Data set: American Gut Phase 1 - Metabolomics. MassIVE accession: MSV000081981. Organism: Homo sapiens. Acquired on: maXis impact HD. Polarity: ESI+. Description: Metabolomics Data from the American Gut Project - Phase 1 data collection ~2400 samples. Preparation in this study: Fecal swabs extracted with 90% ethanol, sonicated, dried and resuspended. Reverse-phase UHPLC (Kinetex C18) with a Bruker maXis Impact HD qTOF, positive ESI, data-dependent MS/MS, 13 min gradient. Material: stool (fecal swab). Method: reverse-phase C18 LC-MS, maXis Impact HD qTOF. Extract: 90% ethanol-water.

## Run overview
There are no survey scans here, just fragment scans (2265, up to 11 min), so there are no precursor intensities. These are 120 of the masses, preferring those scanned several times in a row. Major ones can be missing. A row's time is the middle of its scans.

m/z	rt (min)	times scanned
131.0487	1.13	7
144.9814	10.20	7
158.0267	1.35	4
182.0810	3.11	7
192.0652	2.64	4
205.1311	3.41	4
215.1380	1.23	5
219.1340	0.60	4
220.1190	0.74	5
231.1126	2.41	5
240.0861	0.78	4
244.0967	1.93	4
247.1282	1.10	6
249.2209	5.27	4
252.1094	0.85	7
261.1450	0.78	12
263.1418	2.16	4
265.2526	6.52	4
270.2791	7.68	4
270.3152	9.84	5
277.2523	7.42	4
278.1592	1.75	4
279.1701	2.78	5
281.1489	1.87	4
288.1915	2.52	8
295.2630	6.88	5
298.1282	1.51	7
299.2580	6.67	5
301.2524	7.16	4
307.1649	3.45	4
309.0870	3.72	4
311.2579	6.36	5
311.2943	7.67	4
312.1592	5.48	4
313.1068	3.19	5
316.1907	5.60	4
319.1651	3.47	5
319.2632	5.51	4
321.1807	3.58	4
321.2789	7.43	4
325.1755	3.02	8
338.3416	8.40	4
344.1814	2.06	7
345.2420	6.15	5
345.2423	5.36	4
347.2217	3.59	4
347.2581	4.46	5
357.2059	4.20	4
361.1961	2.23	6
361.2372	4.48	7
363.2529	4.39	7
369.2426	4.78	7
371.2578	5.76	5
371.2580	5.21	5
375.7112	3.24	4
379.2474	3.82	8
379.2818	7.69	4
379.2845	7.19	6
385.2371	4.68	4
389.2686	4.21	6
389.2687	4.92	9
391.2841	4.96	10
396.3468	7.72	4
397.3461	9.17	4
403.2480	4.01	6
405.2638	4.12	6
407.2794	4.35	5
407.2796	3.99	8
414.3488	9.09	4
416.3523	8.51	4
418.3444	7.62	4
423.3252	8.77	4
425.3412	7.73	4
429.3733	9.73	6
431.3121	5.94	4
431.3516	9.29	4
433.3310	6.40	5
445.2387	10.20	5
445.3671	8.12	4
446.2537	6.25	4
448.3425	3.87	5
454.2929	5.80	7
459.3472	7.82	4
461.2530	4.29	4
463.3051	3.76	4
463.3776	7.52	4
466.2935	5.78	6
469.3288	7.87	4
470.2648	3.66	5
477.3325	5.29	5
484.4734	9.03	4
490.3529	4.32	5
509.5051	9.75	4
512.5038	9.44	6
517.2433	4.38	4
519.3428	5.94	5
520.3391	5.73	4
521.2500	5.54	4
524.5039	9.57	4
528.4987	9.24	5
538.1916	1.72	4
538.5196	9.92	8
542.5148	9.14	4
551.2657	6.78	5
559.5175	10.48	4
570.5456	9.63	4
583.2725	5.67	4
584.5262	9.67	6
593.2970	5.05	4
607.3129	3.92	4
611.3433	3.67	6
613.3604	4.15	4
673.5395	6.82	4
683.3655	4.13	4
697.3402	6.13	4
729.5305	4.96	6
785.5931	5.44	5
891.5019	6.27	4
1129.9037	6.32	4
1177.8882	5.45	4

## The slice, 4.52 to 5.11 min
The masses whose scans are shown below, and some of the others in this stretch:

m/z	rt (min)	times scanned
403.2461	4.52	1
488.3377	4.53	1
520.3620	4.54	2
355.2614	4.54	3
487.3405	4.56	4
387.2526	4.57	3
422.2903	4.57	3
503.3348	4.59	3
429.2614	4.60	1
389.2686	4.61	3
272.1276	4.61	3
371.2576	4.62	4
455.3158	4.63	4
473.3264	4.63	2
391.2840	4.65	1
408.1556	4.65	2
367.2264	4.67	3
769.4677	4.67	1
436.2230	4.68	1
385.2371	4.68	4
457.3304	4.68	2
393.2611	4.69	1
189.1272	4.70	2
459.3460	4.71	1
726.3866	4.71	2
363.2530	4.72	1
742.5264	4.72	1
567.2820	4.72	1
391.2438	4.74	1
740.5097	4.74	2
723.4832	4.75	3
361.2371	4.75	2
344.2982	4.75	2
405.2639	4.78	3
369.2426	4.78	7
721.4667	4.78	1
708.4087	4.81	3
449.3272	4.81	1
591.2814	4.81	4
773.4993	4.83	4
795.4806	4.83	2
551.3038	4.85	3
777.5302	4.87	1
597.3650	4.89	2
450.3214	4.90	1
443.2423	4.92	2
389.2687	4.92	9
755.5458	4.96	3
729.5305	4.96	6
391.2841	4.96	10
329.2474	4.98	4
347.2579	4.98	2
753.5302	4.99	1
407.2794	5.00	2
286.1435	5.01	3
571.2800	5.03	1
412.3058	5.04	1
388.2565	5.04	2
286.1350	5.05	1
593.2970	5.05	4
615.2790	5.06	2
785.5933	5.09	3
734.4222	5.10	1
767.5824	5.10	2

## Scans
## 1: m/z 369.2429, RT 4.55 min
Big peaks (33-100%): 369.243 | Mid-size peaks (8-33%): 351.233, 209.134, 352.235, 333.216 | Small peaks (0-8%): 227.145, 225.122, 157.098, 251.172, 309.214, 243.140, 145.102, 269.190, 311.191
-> Mass differences fit H2O to 351.233. No confident formula. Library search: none.

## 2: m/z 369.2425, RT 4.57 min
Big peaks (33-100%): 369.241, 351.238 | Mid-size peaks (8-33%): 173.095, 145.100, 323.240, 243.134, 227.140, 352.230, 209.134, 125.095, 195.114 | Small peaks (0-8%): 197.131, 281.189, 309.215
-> The ion is C24H33O3+.

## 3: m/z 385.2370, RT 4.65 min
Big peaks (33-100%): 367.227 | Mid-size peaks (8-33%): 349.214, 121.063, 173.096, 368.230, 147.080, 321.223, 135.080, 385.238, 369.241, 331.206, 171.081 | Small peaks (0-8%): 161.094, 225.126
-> Ion C24H33O4+, likely [M+H]+ of C24H32O4; structure open. (p = 0.94).
Ranked candidates for C24H32O4 [M+H]+:
  CC(CCC(=O)O)C1CCC2C3CCC4=CC(=O)C=CC4(C)C3CC(=O)C12C 29%
  CC12C=CC(=O)C=C1CCC1C2CCC2(C)C1C1CCC1C2(O)CCC(=O)O 7%
  none of these 64%
Peak formulas, by exact mass:
  385.238 C24H33O4+ precursor
  367.227 C24H31O3+ loss of H2O
  349.214 C24H29O2+ loss of 2 H2O
  331.206 C24H27O+ loss of 3 H2O
  225.126 C16H17O+
  173.096 C12H13O+
  147.080 C10H11O+
  135.080 C9H11O+

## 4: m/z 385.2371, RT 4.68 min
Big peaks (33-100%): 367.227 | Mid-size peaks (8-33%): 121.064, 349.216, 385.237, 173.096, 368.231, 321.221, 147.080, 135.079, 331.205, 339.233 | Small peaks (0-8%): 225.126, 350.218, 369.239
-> The ion is C24H33O4+. (p = 1.00).
Peak formulas, by exact mass:
  385.237 C24H33O4+ precursor
  367.227 C24H31O3+ loss of H2O
  349.216 C24H29O2+ loss of 2 H2O
  339.233 C23H31O2+ loss of CH2O2
  331.205 C24H27O+ loss of 3 H2O
  321.221 C23H29O+ loss of CH2O2 + H2O
  225.126 C16H17O+
  173.096 C12H13O+
  147.080 C10H11O+
  135.079 C9H11O+
  121.064 C8H9O+

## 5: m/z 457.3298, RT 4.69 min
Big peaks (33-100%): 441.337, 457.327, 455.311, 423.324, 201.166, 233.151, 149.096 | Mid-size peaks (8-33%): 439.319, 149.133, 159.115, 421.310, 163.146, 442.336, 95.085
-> Mass differences fit H2O to 439.319, 2 H2O to 421.310. Fragments with one fitting formula: 149.096 C10H13O+, 95.085 C7H11+. No confident formula. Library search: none.

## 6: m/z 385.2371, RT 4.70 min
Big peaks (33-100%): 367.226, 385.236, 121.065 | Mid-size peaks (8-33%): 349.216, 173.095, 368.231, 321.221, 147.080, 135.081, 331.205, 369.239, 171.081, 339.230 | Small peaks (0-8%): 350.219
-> The ion is C24H33O4+. (p = 1.00). Class: Steroids and steroid derivatives.
Peak formulas, by exact mass:
  385.236 C24H33O4+ precursor
  367.226 C24H31O3+ loss of H2O
  349.216 C24H29O2+ loss of 2 H2O
  339.230 C23H31O2+ loss of CH2O2
  331.205 C24H27O+ loss of 3 H2O
  321.221 C23H29O+ loss of CH2O2 + H2O
  173.095 C12H13O+
  171.081 C12H11O+
  147.080 C10H11O+
  135.081 C9H11O+
  121.065 C8H9O+

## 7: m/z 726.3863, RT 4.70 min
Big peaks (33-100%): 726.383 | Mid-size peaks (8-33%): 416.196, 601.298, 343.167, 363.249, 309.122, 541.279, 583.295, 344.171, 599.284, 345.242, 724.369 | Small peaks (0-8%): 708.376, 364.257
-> Mass differences fit H2O to 708.376. No confident formula. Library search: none.

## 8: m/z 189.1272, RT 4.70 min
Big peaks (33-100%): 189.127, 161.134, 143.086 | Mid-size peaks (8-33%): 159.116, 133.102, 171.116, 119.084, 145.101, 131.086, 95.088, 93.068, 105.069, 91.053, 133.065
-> The ion is C13H17O+.

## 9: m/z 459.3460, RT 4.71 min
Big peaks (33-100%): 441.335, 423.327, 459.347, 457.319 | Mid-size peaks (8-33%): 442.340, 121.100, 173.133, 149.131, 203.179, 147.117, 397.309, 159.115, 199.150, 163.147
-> The ion is C29H47O4+.

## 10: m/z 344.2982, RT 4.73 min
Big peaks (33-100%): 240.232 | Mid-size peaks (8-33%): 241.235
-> The ion is C19H39N2O3+. (p = 0.97) Class: Carboxylic acids and derivatives. What was isolated is the M+1 isotope of that ion.

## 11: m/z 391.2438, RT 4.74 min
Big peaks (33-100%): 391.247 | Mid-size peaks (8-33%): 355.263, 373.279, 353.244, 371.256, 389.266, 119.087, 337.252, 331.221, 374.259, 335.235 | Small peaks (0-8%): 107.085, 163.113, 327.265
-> Fragments with one fitting formula: 107.085 C8H11+. No confident formula. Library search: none.

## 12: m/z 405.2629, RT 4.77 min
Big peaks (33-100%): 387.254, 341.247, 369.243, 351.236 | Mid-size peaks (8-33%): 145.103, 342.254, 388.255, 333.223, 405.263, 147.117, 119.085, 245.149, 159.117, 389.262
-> The ion is C24H37O5+. Another ion of the same compound would help confirm this.

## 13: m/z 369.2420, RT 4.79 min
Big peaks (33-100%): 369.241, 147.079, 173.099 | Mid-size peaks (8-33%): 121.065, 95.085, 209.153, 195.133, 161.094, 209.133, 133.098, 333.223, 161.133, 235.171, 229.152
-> Best ion formula, uncertain: C24H33O3+.

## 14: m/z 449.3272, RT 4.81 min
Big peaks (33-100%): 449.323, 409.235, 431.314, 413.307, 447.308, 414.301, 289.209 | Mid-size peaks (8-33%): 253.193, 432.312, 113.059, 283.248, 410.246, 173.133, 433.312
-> The ion is C27H45O5+. A better scan would help confirm this.

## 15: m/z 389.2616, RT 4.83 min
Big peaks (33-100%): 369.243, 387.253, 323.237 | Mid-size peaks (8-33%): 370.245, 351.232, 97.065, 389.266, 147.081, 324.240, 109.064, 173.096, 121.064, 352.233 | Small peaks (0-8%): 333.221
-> Fragments with one fitting formula: 97.065 C6H9O+. No confident formula. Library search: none.

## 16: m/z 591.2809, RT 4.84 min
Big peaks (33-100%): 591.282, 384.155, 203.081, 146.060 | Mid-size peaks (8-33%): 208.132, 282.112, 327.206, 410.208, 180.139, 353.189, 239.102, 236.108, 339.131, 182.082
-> Best ion formula, uncertain: C32H39N4O7+. (p = 0.54).
Peak formulas, by exact mass:
  591.282 C32H39N4O7+ precursor
  410.208 C23H28N3O4+
  384.155 C20H22N3O5+
  353.189 C26H25O+
  339.131 C16H21NO7+•
  327.206 C20H27N2O2+
  282.112 C17H16NO3+
  239.102 C11H15N2O4+
  203.081 C11H11N2O2+
  182.082 C9H12NO3+
  180.139 C11H18NO+
  146.060 C9H8NO+

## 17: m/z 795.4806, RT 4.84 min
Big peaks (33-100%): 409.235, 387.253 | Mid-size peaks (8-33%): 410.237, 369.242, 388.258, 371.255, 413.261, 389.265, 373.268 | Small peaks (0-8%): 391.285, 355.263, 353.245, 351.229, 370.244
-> Best ion formula, uncertain: C48H68NaO8+. (p = 0.77).
Peak formulas, by exact mass:
  391.285 C24H39O4+
  389.265 C22H38NaO4+
  388.258 C22H37NaO4+•
  387.253 C24H35O4+
  371.255 C22H36NaO3+
  369.242 C24H33O3+
  355.263 C24H35O2+
  353.245 C22H34NaO2+
  351.229 C22H32NaO2+

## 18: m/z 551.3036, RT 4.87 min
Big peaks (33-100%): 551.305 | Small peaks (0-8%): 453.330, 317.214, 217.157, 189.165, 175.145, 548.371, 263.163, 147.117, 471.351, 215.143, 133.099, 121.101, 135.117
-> Fragments with one fitting formula: 147.117 C11H15+, 135.117 C10H15+, 121.101 C9H13+. No confident formula. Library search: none.

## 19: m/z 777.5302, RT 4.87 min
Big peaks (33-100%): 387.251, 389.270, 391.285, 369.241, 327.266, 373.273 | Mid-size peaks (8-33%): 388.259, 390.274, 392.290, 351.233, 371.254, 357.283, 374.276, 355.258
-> Ion C48H73O8+, likely [2M+H]+ of C24H36O4; structure open. Another ion of the same compound would help confirm this. (p = 0.74).
Peak formulas, by exact mass:
  391.285 C24H39O4+
  388.259 C24H36O4+•
  387.251 C24H35O4+
  373.273 C24H37O3+
  369.241 C24H33O3+
  327.266 C23H35O+

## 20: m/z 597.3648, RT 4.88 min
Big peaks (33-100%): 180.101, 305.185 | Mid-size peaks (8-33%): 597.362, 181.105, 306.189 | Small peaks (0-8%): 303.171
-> Likely Stercobilinogen, CCC1C(=O)NC(Cc2[nH]c(Cc3[nH]c(CC4NC(=O)C(C)C4CC)c(C)c3CCC(=O)O)c(CCC(=O)O)c2C)C1C (C33H48N4O6, [M+H]+). (p = 0.72). Class: Tetrapyrroles and derivatives.
Ranked candidates for C33H48N4O6 [M+H]+:
  Stercobilinogen, CCC1C(=O)NC(Cc2[nH]c(Cc3[nH]c(CC4NC(=O)C(C)C4CC)c(C)c3CCC(=O)O)c(CCC(=O)O)c2C)C1C 72%
  none of these 28%
Peak formulas, by exact mass:
  597.362 C33H49N4O6+ precursor
  305.185 C17H25N2O3+
  303.171 C17H23N2O3+
  180.101 C10H14NO2+

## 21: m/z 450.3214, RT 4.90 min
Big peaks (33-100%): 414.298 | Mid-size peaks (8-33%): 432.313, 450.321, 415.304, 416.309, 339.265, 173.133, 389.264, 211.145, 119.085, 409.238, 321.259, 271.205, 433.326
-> Tentatively glycodeoxycholic acid, CC(CCC(=O)NCC(=O)O)C1CCC2C3CCC4CC(O)CCC4(C)C3CC(O)C12C (C26H43NO5, [M+H]+). (p = 0.58). Class: Steroids and steroid derivatives.
Ranked candidates for C26H43NO5 [M+H]+:
  glycodeoxycholic acid, CC(CCC(=O)NCC(=O)O)C1CCC2C3CCC4CC(O)CCC4(C)C3CC(O)C12C 58%
  Glycohyodeoxycholic acid, CC(CCC(=O)NCC(=O)O)C1CCC2C3CC(O)C4CC(O)CCC4(C)C3CCC12C 6%
  none of these 36%
Peak formulas, by exact mass:
  450.321 C26H44NO5+ precursor
  414.298 C26H40NO3+ loss of 2 H2O
  271.205 C19H27O+
  173.133 C13H17+
  119.085 C9H11+

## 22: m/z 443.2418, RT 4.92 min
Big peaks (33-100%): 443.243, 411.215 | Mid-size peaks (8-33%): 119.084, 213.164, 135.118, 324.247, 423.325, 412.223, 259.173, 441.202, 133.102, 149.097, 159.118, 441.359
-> The ion is C26H35O6+.

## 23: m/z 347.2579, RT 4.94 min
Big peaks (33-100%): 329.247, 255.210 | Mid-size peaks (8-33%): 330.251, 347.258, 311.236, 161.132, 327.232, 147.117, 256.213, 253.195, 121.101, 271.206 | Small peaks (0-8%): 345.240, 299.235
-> The ion is C22H35O3+. (p = 1.00). Class: Steroids and steroid derivatives.
Peak formulas, by exact mass:
  347.258 C22H35O3+ precursor
  329.247 C22H33O2+ loss of H2O
  311.236 C22H31O+ loss of 2 H2O
  299.235 C21H31O+ loss of CH4O2
  271.206 C19H27O+ loss of C3H8O2
  255.210 C19H27+ loss of C3H8O3
  253.195 C19H25+
  161.132 C12H17+
  147.117 C11H15+
  121.101 C9H13+

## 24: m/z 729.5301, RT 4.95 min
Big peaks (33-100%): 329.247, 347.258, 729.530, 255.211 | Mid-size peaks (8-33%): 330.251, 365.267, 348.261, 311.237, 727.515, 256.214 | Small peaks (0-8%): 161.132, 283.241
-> Best ion formula, uncertain: C44H73O8+. (p = 0.58).
Peak formulas, by exact mass:
  729.530 C44H73O8+ precursor
  365.267 C22H37O4+
  347.258 C22H35O3+
  329.247 C22H33O2+
  311.237 C22H31O+
  283.241 C21H31+
  255.211 C19H27+
  161.132 C12H17+

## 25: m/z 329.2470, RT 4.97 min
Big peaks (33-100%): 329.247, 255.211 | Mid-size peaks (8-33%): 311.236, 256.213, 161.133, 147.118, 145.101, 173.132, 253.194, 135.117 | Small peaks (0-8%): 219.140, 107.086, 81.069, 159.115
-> The ion is C22H33O2+. (p = 1.00). Class: Steroids and steroid derivatives.
Peak formulas, by exact mass:
  329.247 C22H33O2+ precursor
  311.236 C22H31O+ loss of H2O
  255.211 C19H27+ loss of C3H6O2
  253.194 C19H25+ loss of C3H8O2
  173.132 C13H17+
  161.133 C12H17+
  145.101 C11H13+
  135.117 C10H15+
  107.086 C8H11+
  81.069 C6H9+

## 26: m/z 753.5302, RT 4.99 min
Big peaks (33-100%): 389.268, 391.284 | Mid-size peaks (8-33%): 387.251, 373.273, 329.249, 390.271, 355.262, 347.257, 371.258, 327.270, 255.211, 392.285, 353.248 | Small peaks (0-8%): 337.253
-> Best ion formula, uncertain: C46H73O8+. (p = 0.84).
Peak formulas, by exact mass:
  391.284 C24H39O4+
  389.268 C24H37O4+
  387.251 C24H35O4+
  373.273 C24H37O3+
  371.258 C24H35O3+
  355.262 C24H35O2+
  353.248 C24H33O2+
  347.257 C22H35O3+
  337.253 C24H33O+
  255.211 C19H27+

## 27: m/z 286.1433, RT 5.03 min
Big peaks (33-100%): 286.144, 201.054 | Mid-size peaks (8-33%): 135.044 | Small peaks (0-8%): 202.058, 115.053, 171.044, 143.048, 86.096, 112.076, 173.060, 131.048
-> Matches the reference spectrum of Piperine. Formula C17H19NO3, ion [M+H]+, structure O=C(C=CC=Cc1ccc2c(c1)OCO2)N1CCCCC1. Class: Alkaloids and derivatives.
Peak formulas, by exact mass:
  286.144 C17H20NO3+ precursor
  201.054 C12H9O3+ (*C(=O)C=CC=Cc1ccc2c(c1)OCO2)
  173.060 C11H9O2+ (*C=CC=Cc1ccc2c(c1)OCO2)
  171.044 C11H7O2+
  143.048 C10H7O+
  135.044 C8H7O2+
  115.053 C9H7+
  112.076 C6H10NO+ (*C(=O)N1CCCCC1)
  86.096 C5H12N+ (*N1CCCCC1)

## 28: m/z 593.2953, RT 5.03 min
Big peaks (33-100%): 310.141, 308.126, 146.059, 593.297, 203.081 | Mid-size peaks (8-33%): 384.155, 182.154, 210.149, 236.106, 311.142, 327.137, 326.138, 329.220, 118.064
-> Best ion formula, uncertain: C32H41N4O7+. A better scan would help confirm this. (p = 0.85).
Peak formulas, by exact mass:
  593.297 C32H41N4O7+ precursor
  384.155 C20H22N3O5+
  327.137 C23H19O2+
  326.138 C19H20NO4+
  236.106 C16H14NO+
  210.149 C12H20NO2+
  203.081 C11H11N2O2+
  182.154 C11H20NO+
  146.059 C7H6N4+•
  118.064 C8H8N+

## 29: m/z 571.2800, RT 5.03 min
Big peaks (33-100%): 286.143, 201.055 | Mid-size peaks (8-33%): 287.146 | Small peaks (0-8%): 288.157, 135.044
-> Comes out with scan 27, and together they fit one molecule, C17H19NO3, as [M+H]+ there and [2M+H]+ here. So this ion is probably C34H39N2O6+.
Peak formulas, by exact mass:
  286.143 C17H20NO3+
  201.055 C12H9O3+
  135.044 C8H7O2+

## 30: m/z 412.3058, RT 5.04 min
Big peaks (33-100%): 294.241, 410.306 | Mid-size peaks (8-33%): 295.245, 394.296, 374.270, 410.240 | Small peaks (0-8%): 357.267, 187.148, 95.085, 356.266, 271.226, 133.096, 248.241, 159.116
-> Best ion formula, uncertain: C23H42NO5+. (p = 0.86).
Ranked candidates:
  Gemeprost, CCCCC(C)(C)C(O)C=CC1C(O)CC(=O)C1CCCCC=CC(=O)OC as [M+NH4]+ 11%
  CC(C)(C)OC(=O)N1C(CC2CCCCC2)C(CCCCCC(=O)O)OC1(C)C as [M+H]+ 3%
  none of these 86%
Peak formulas, by exact mass:
  394.296 C23H40NO4+ loss of H2O
  294.241 C18H32NO2+
  271.226 C16H31O3+
  187.148 C14H19+
  159.116 C12H15+
  95.085 C7H11+

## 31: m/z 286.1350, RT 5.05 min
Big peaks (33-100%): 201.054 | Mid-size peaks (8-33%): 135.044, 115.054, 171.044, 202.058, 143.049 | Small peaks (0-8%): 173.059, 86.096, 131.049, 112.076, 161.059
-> Fragments with one fitting formula: 115.054 C9H7+, 86.096 C5H12N+. No confident formula. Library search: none.

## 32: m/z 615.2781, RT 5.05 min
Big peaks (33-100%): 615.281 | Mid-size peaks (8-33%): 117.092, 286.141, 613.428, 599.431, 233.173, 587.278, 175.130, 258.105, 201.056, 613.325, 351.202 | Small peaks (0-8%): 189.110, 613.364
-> Best ion formula, uncertain: C32H40N4NaO7+. Another ion of the same compound would help confirm this.

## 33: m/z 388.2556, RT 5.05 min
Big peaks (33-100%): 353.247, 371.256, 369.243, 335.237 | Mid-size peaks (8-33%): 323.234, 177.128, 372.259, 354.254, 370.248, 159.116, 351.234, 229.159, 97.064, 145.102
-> Fragments with one fitting formula: 159.116 C12H15+. No confident formula. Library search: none.

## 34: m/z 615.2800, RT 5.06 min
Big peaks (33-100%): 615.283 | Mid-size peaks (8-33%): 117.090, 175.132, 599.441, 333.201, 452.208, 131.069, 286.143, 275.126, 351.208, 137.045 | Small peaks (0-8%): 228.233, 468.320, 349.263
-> No confident formula. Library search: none.

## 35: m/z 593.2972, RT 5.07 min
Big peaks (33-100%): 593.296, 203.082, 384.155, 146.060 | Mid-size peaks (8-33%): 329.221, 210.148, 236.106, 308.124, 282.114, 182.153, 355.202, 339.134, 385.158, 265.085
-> Best ion formula, uncertain: C32H41N4O7+. (p = 0.87).
Peak formulas, by exact mass:
  593.296 C32H41N4O7+ precursor
  384.155 C20H22N3O5+
  355.202 C21H27N2O3+
  339.134 C19H19N2O4+
  329.221 C20H29N2O2+
  308.124 C14H18N3O5+
  282.114 C20H14N2+•
  265.085 C17H13O3+
  236.106 C16H14NO+
  210.148 C12H20NO2+
  203.082 C11H11N2O2+
  182.153 C11H20NO+
  146.060 C9H8NO+

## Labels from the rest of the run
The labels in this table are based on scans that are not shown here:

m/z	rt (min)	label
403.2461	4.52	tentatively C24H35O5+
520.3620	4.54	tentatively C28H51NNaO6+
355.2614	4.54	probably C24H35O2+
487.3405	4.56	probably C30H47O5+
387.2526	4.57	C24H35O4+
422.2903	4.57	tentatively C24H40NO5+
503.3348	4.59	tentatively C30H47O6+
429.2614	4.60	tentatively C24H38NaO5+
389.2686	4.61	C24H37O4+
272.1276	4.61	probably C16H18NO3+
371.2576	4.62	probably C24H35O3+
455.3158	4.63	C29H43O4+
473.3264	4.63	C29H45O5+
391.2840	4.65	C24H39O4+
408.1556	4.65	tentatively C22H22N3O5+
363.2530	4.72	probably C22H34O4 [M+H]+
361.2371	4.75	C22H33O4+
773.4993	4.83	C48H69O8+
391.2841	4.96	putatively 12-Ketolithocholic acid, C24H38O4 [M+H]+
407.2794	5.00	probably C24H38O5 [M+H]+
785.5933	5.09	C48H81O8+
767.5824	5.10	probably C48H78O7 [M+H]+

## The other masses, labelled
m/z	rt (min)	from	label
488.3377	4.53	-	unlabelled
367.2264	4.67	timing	probably [M+H-H2O]+ of the molecule that gives 385.2371 (C24H32O4)
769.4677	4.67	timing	probably [2M+H]+ of the molecule that gives 385.2371 (C24H32O4)
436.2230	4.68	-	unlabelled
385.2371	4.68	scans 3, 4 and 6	probably C24H32O4 [M+H]+
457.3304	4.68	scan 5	unlabelled
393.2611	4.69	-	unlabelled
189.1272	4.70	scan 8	probably C13H17O+
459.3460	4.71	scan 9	probably C29H47O4+
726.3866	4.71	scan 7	unlabelled
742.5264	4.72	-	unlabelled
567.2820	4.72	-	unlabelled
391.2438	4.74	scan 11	unlabelled
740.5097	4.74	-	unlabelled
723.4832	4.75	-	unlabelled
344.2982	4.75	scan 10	perhaps an isotope peak of C19H39N2O3+
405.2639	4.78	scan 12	probably C24H37O5+
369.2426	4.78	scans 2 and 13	probably C24H33O3+
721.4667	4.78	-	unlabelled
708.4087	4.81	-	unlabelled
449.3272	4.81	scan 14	probably C27H45O5+
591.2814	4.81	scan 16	tentatively C32H39N4O7+
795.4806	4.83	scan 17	tentatively C48H68NaO8+
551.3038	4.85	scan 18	unlabelled
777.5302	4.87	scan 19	probably C24H36O4 [2M+H]+
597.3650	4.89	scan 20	likely Stercobilinogen, C33H48N4O6 [M+H]+
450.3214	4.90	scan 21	tentatively glycodeoxycholic acid, C26H43NO5 [M+H]+
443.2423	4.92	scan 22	probably C26H35O6+
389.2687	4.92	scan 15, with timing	probably [M+H]+ of the molecule that gives 777.5302 (C24H36O4)
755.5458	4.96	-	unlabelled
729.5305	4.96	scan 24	tentatively C44H73O8+
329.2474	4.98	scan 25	C22H33O2+
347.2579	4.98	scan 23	C22H35O3+
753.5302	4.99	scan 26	tentatively C46H73O8+
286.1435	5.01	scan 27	putatively Piperine, C17H19NO3 [M+H]+
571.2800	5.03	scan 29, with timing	probably [2M+H]+ of the molecule that gives 286.1435 (putatively Piperine)
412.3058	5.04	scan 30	tentatively C23H42NO5+
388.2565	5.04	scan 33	unlabelled
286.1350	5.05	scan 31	unlabelled
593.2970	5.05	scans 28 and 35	tentatively C32H41N4O7+
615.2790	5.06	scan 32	tentatively C32H40N4NaO7+
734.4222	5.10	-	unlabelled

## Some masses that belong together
- At 4.68 min, 3 masses probably come from one molecule, C24H32O4: 385.2371 [M+H]+, 367.2264 [M+H-H2O]+ and 769.4677 [2M+H]+.
- At 4.87 min, 2 masses probably come from one molecule, C24H36O4: 777.5302 [2M+H]+ and 389.2687 [M+H]+.
- At 5.01 min, 2 masses probably come from one molecule, putatively Piperine (C17H19NO3): 286.1435 [M+H]+ and 571.2800 [2M+H]+.